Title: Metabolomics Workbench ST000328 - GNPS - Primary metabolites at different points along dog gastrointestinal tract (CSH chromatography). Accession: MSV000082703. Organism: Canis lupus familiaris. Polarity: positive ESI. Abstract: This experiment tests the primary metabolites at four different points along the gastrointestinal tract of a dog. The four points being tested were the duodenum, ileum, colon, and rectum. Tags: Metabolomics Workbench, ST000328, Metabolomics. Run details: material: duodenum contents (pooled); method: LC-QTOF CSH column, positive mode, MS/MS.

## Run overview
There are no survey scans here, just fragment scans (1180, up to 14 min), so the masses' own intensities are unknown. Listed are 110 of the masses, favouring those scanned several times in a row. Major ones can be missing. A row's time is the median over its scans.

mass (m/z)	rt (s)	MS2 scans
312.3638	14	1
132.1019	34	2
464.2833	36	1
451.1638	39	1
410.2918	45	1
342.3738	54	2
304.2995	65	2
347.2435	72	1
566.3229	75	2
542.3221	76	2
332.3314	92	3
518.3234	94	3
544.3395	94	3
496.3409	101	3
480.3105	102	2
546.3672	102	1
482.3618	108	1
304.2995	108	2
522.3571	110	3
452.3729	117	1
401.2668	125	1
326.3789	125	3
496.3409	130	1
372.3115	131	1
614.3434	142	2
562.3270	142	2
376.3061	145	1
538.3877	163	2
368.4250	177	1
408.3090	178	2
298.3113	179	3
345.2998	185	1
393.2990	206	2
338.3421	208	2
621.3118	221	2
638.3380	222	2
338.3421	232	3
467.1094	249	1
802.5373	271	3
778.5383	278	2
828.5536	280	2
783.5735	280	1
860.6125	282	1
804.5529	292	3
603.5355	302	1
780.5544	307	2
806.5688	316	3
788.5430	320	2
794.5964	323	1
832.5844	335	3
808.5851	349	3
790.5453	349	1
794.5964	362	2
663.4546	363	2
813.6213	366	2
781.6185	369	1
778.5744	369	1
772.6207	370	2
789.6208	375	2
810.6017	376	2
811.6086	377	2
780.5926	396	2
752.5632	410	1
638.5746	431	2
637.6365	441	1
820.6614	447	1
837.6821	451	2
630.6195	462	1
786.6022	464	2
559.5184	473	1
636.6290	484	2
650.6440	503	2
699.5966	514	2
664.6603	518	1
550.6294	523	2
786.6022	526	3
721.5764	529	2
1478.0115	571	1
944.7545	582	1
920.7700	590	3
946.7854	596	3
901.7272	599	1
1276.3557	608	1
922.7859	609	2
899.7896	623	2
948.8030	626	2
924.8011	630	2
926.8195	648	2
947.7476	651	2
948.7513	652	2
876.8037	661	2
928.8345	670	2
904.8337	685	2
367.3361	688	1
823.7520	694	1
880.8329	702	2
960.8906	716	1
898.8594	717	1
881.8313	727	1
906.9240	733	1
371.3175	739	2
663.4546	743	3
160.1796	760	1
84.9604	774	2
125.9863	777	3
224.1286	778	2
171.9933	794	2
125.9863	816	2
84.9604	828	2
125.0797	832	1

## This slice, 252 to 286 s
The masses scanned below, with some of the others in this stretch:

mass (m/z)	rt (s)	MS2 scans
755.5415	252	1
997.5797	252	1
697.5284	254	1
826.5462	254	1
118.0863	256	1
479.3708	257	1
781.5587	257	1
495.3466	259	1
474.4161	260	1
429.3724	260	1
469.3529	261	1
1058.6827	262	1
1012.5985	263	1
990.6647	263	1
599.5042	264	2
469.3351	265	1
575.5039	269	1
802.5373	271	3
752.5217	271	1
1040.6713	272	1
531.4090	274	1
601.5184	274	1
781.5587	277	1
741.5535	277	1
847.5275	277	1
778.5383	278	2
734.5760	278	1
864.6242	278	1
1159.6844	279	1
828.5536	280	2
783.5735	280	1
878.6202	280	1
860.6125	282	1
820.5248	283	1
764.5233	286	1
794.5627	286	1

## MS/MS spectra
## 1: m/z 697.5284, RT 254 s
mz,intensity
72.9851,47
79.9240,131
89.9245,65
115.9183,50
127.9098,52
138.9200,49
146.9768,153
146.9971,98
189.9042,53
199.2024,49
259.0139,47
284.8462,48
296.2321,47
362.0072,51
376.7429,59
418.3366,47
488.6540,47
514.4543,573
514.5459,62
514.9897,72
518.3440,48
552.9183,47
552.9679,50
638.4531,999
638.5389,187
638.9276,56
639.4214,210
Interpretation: C37H75N2NaO6P+; most likely C37H75N2O6P as [M+Na]+. No structure assigned. Estimated probability 0.78. Likely class: Sphingolipids.
Annotated peaks:
  638.4531 C34H66NNaO6P+

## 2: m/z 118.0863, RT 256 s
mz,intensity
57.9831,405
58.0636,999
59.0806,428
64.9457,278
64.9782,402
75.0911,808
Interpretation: Ion formula probably C5H12NO2+. Much of the strong signal is not assigned to this ion.

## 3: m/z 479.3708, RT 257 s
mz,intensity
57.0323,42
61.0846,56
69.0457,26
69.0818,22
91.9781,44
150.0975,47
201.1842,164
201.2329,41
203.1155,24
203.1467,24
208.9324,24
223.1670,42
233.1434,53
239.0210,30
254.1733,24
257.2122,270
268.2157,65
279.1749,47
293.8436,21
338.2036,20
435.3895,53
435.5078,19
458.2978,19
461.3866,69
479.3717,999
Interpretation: Ion formula probably C27H52NaO5+. This ion alone may not settle the call.

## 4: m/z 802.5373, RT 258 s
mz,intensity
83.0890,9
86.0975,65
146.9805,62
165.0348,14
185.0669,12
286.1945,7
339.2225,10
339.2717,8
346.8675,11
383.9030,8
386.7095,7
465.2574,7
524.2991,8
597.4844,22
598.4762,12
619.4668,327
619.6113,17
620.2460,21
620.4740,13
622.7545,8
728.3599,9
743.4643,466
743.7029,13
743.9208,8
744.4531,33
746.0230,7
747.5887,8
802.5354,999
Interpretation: C44H78NNaO8P+; most likely C44H78NO8P as [M+Na]+. No structure assigned. Estimated probability 0.91. Likely class: Glycerophospholipids.
Annotated peaks:
  802.5354 C44H78NNaO8P+ precursor
  744.4531 C40H68NNaO8P+
  743.4643 C41H69NaO8P+

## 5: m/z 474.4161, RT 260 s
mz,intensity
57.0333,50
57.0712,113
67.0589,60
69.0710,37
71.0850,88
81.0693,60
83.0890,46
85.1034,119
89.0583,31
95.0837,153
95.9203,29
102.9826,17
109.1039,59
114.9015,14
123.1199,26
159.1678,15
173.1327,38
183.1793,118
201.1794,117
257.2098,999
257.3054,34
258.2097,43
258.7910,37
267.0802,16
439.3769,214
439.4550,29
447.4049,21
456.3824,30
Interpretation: Lipid: DG 12:0_12:0 (C27H52O5, [M+NH4]+).
Annotated peaks:
  439.3769 C27H51O4+
  257.2098 C15H29O3+
  81.0693 C6H9+
  71.0850 C5H11+
  57.0333 C3H5O+

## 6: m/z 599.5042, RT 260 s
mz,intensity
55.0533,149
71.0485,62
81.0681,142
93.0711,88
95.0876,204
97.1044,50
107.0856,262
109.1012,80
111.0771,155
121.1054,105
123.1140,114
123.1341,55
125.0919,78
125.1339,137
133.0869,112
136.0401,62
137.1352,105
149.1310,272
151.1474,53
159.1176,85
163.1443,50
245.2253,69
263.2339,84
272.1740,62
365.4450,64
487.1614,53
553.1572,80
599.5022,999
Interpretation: Ion formula probably C39H67O4+.

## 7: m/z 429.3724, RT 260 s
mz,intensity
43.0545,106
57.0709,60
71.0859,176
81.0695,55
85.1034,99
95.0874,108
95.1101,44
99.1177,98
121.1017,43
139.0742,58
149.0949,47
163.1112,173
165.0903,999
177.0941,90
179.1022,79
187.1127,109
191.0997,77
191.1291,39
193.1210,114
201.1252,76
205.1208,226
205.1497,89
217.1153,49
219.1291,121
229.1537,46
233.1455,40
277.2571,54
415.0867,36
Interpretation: Composition C29H49O2+; not identified further. Estimated probability 0.91.
Annotated peaks:
  187.1127 C13H15O+
  165.0903 C10H13O2+
  163.1112 C11H15O+
  121.1017 C9H13+
  99.1177 C7H15+
  81.0695 C6H9+
  71.0859 C5H11+
  43.0545 C3H7+

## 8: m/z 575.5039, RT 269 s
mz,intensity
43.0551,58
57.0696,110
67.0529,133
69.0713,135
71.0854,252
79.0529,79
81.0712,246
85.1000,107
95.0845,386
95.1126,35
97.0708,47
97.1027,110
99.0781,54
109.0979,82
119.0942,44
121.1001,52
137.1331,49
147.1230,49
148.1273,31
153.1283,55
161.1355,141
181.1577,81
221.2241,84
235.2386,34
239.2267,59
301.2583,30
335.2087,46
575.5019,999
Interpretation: Ion formula probably C37H67O4+.

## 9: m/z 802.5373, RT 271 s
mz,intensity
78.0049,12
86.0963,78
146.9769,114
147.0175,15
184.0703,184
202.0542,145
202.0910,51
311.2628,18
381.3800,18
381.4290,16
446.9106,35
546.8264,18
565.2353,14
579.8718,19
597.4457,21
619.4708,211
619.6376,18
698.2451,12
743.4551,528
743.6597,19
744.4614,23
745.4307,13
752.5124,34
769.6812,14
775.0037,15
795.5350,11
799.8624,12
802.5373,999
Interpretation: Composition C44H78NNaO8P+; not identified further.

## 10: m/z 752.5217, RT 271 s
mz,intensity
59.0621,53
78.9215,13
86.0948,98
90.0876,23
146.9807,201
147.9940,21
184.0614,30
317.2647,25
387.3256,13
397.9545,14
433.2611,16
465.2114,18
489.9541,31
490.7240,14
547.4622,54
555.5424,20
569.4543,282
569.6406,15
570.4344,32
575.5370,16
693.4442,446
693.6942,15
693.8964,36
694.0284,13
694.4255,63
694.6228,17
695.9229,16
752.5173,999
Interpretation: C40H76NNaO8P+; most likely C40H76NO8P as [M+Na]+. No structure assigned. Estimated probability 0.91. Likely class: Glycerophospholipids.
Annotated peaks:
  752.5173 C40H76NNaO8P+ precursor
  693.4442 C37H67NaO8P+
  184.0614 C8H10NO4+

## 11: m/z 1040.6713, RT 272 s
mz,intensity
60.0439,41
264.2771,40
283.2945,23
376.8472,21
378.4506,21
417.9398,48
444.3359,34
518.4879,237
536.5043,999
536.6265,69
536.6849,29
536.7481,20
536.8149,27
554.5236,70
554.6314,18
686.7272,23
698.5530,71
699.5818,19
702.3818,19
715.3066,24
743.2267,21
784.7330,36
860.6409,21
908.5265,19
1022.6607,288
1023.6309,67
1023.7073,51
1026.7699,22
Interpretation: Ion formula probably C52H98NO19+. Much of the strong signal is not assigned to this ion.

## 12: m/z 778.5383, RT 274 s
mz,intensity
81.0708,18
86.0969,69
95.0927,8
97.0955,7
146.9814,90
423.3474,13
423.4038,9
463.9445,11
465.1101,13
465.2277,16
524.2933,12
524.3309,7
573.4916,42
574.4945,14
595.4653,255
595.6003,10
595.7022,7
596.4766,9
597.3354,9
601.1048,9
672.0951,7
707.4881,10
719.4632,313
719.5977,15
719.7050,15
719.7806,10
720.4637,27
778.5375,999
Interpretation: A weak lead: PC 34:3, C42H78NO8P, [M+Na]+. This scan alone may not settle the call. Estimated probability 0.65.
Annotated peaks:
  778.5375 C42H78NNaO8P+ precursor
  719.4632 C39H69NaO8P+
  423.3474 C26H47O4+
  146.9814 C2H5NaO4P+
  86.0969 C5H12N+
  81.0708 C6H9+

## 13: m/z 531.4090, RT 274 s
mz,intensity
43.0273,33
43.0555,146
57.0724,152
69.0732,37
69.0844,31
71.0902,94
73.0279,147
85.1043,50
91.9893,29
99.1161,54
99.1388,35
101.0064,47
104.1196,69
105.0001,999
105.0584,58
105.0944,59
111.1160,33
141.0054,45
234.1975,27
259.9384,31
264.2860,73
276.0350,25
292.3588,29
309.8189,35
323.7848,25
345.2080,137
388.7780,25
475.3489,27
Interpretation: C30H59O5S+; most likely C30H58O5S as [M+H]+. No structure assigned. Estimated probability 0.80. Likely class: Carboxylic acids and derivatives.
Annotated peaks:
  345.2080 C18H33O4S+
  105.0001 C3H5O2S+
  101.0064 C4H5OS+
  99.1161 C7H15+
  73.0279 C3H5O2+

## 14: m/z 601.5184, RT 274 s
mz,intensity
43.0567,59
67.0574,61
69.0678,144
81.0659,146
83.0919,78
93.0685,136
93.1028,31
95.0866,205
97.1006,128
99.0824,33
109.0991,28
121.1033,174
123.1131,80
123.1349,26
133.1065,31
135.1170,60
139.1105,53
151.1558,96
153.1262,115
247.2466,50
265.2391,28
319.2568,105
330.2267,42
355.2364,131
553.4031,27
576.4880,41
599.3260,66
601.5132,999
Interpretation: By mass alone: 135.1170 C10H15+, 97.1006 C7H13+.

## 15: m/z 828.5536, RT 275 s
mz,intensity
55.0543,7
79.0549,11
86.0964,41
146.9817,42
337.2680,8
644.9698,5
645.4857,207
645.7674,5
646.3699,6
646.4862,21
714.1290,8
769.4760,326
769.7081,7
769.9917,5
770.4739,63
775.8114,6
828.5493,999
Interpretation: C46H80NNaO8P+; most likely C46H80NO8P as [M+Na]+. No structure assigned. Estimated probability 0.87. Likely class: Glycerophospholipids.
Annotated peaks:
  828.5493 C46H80NNaO8P+ precursor
  770.4739 C42H70NNaO8P+
  769.4760 C43H71NaO8P+
  146.9817 C2H5NaO4P+
  86.0964 C5H12N+

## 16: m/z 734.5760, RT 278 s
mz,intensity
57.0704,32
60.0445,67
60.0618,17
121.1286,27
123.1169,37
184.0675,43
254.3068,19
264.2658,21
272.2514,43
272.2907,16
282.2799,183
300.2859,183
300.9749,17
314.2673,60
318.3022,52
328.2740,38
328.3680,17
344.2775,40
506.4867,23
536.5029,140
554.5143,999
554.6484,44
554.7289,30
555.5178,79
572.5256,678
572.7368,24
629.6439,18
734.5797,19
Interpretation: C40H80NO10+; most likely C40H79NO10 as [M+H]+. No structure assigned. Estimated probability 0.95. Likely class: Sphingolipids.
Annotated peaks:
  734.5797 C40H80NO10+ precursor
  572.5256 C34H70NO5+
  554.5143 C34H68NO4+
  536.5029 C34H66NO3+
  344.2775 C19H38NO4+
  318.3022 C18H40NO3+
  314.2673 C18H36NO3+
  282.2799 C18H36NO+
  60.0445 C2H6NO+

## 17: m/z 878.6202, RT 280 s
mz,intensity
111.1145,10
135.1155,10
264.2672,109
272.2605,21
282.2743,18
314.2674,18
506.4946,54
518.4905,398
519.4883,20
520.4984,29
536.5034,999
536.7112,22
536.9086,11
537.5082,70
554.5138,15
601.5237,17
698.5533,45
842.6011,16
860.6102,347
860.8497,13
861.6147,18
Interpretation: A weak lead: Hex2Cer 34:1;O3, C46H87NO14, [M+H]+. Estimated probability 0.84.
Annotated peaks:
  860.6102 C46H86NO13+
  698.5533 C40H76NO8+
  536.5034 C34H66NO3+
  518.4905 C34H64NO2+
  506.4946 C33H64NO2+
  264.2672 C18H34N+

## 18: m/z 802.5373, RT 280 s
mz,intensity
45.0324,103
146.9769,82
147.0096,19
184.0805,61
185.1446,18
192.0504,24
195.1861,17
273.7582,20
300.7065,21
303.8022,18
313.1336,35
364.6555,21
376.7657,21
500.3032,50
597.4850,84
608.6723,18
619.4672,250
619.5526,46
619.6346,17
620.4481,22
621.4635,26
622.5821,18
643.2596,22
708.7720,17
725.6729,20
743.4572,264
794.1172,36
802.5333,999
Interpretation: Ion formula probably C44H78NNaO8P+.

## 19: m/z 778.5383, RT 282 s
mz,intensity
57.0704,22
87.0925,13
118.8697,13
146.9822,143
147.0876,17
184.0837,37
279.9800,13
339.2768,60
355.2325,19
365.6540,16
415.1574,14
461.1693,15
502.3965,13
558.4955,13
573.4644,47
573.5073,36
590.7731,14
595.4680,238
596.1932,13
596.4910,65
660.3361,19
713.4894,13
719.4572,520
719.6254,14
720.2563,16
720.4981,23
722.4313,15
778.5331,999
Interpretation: Comes out with scan 16, and the two masses fit one molecule, C40H79NO10, as [M+H]+ there and [M+2Na-H]+ here. Without that clue: Ion formula probably C42H78NNaO8P+.

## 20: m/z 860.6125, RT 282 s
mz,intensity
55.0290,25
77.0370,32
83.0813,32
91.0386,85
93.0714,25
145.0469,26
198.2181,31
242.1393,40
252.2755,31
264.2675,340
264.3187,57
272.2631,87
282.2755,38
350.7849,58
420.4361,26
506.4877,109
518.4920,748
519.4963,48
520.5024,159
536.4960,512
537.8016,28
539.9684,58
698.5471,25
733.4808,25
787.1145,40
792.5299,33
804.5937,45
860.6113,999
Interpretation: Elutes with scan 17, and the two masses fit one molecule, C46H87NO14, as [M+H]+ there and [M+H-H2O]+ here. That would make the ion C46H86NO13+.
Annotated peaks:
  860.6113 C46H86NO13+ precursor
  518.4920 C34H64NO2+
  264.2675 C18H34N+
  242.1393 C12H20NO4+
  91.0386 C3H7O3+

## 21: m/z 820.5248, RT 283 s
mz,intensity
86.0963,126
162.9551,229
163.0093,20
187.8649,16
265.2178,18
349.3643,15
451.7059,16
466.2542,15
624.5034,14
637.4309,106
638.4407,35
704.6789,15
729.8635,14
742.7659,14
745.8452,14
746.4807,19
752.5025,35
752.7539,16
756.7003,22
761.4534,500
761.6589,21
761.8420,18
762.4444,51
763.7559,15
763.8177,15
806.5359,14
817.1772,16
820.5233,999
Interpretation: Losses from the precursor: C3H9N to 761.4534. By mass alone: 86.0963 C5H12N+. Often a marker: 86.0963 (leucine or isoleucine immonium); isomers are possible.

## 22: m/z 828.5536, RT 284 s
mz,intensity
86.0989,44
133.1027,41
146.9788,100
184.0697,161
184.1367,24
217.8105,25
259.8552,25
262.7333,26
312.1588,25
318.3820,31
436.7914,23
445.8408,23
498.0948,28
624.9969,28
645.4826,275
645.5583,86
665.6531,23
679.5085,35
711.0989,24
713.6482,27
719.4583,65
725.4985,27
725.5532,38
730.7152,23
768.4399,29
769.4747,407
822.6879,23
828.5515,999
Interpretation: A weak lead: PC 38:6, C46H80NO8P, [M+Na]+. Estimated probability 0.66.
Annotated peaks:
  828.5515 C46H80NNaO8P+ precursor
  769.4747 C43H71NaO8P+
  719.4583 C39H69NaO8P+

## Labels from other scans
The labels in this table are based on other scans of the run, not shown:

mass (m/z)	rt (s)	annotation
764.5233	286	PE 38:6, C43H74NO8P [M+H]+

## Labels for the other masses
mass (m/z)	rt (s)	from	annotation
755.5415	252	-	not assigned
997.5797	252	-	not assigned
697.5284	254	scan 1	probably C37H75N2O6P [M+Na]+
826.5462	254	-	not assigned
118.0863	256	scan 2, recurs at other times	tentatively C5H12NO2+ (the spectrum may be mixed) (perhaps background, or a peak's tail)
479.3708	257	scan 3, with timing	probably [M+Na]+ of the molecule that gives 474.4161 (DG 12:0_12:0)
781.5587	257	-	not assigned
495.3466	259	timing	probably [M+K]+ of the molecule that gives 474.4161 (DG 12:0_12:0)
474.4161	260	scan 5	DG 12:0_12:0, C27H52O5 [M+NH4]+
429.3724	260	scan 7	C29H49O2+
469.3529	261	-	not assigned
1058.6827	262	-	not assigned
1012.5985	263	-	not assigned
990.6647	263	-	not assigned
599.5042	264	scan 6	tentatively C39H67O4+
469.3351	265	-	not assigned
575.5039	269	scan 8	tentatively C37H67O4+
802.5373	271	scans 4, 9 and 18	probably C44H78NO8P [M+Na]+
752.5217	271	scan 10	probably C40H76NO8P [M+Na]+
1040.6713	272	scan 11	tentatively C52H98NO19+ (the spectrum may be mixed)
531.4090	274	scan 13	probably C30H58O5S [M+H]+
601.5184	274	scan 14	not assigned
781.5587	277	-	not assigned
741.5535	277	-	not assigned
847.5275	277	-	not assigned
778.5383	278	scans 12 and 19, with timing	tentatively PC 34:3, C42H78NO8P [M+Na]+, though it may just be [M+2Na-H]+ of the molecule that gives 734.5760 (C40H79NO10)
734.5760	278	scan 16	probably C40H79NO10 [M+H]+
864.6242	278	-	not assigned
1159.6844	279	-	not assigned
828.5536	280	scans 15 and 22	tentatively PC 38:6, C46H80NO8P [M+Na]+
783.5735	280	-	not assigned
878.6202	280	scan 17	tentatively Hex2Cer 34:1;O3, C46H87NO14 [M+H]+
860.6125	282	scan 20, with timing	probably [M+H-H2O]+ of the molecule that gives 878.6202 (tentatively Hex2Cer 34:1;O3)
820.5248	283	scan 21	not assigned
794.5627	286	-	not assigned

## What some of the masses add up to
- At 260 s, 3 masses probably come from one molecule, DG 12:0_12:0 (C27H52O5): 474.4161 [M+NH4]+, 479.3708 [M+Na]+ and 495.3466 [M+K]+.
- At 280 s, 2 masses probably come from one molecule, tentatively Hex2Cer 34:1;O3 (C46H87NO14): 878.6202 [M+H]+ and 860.6125 [M+H-H2O]+.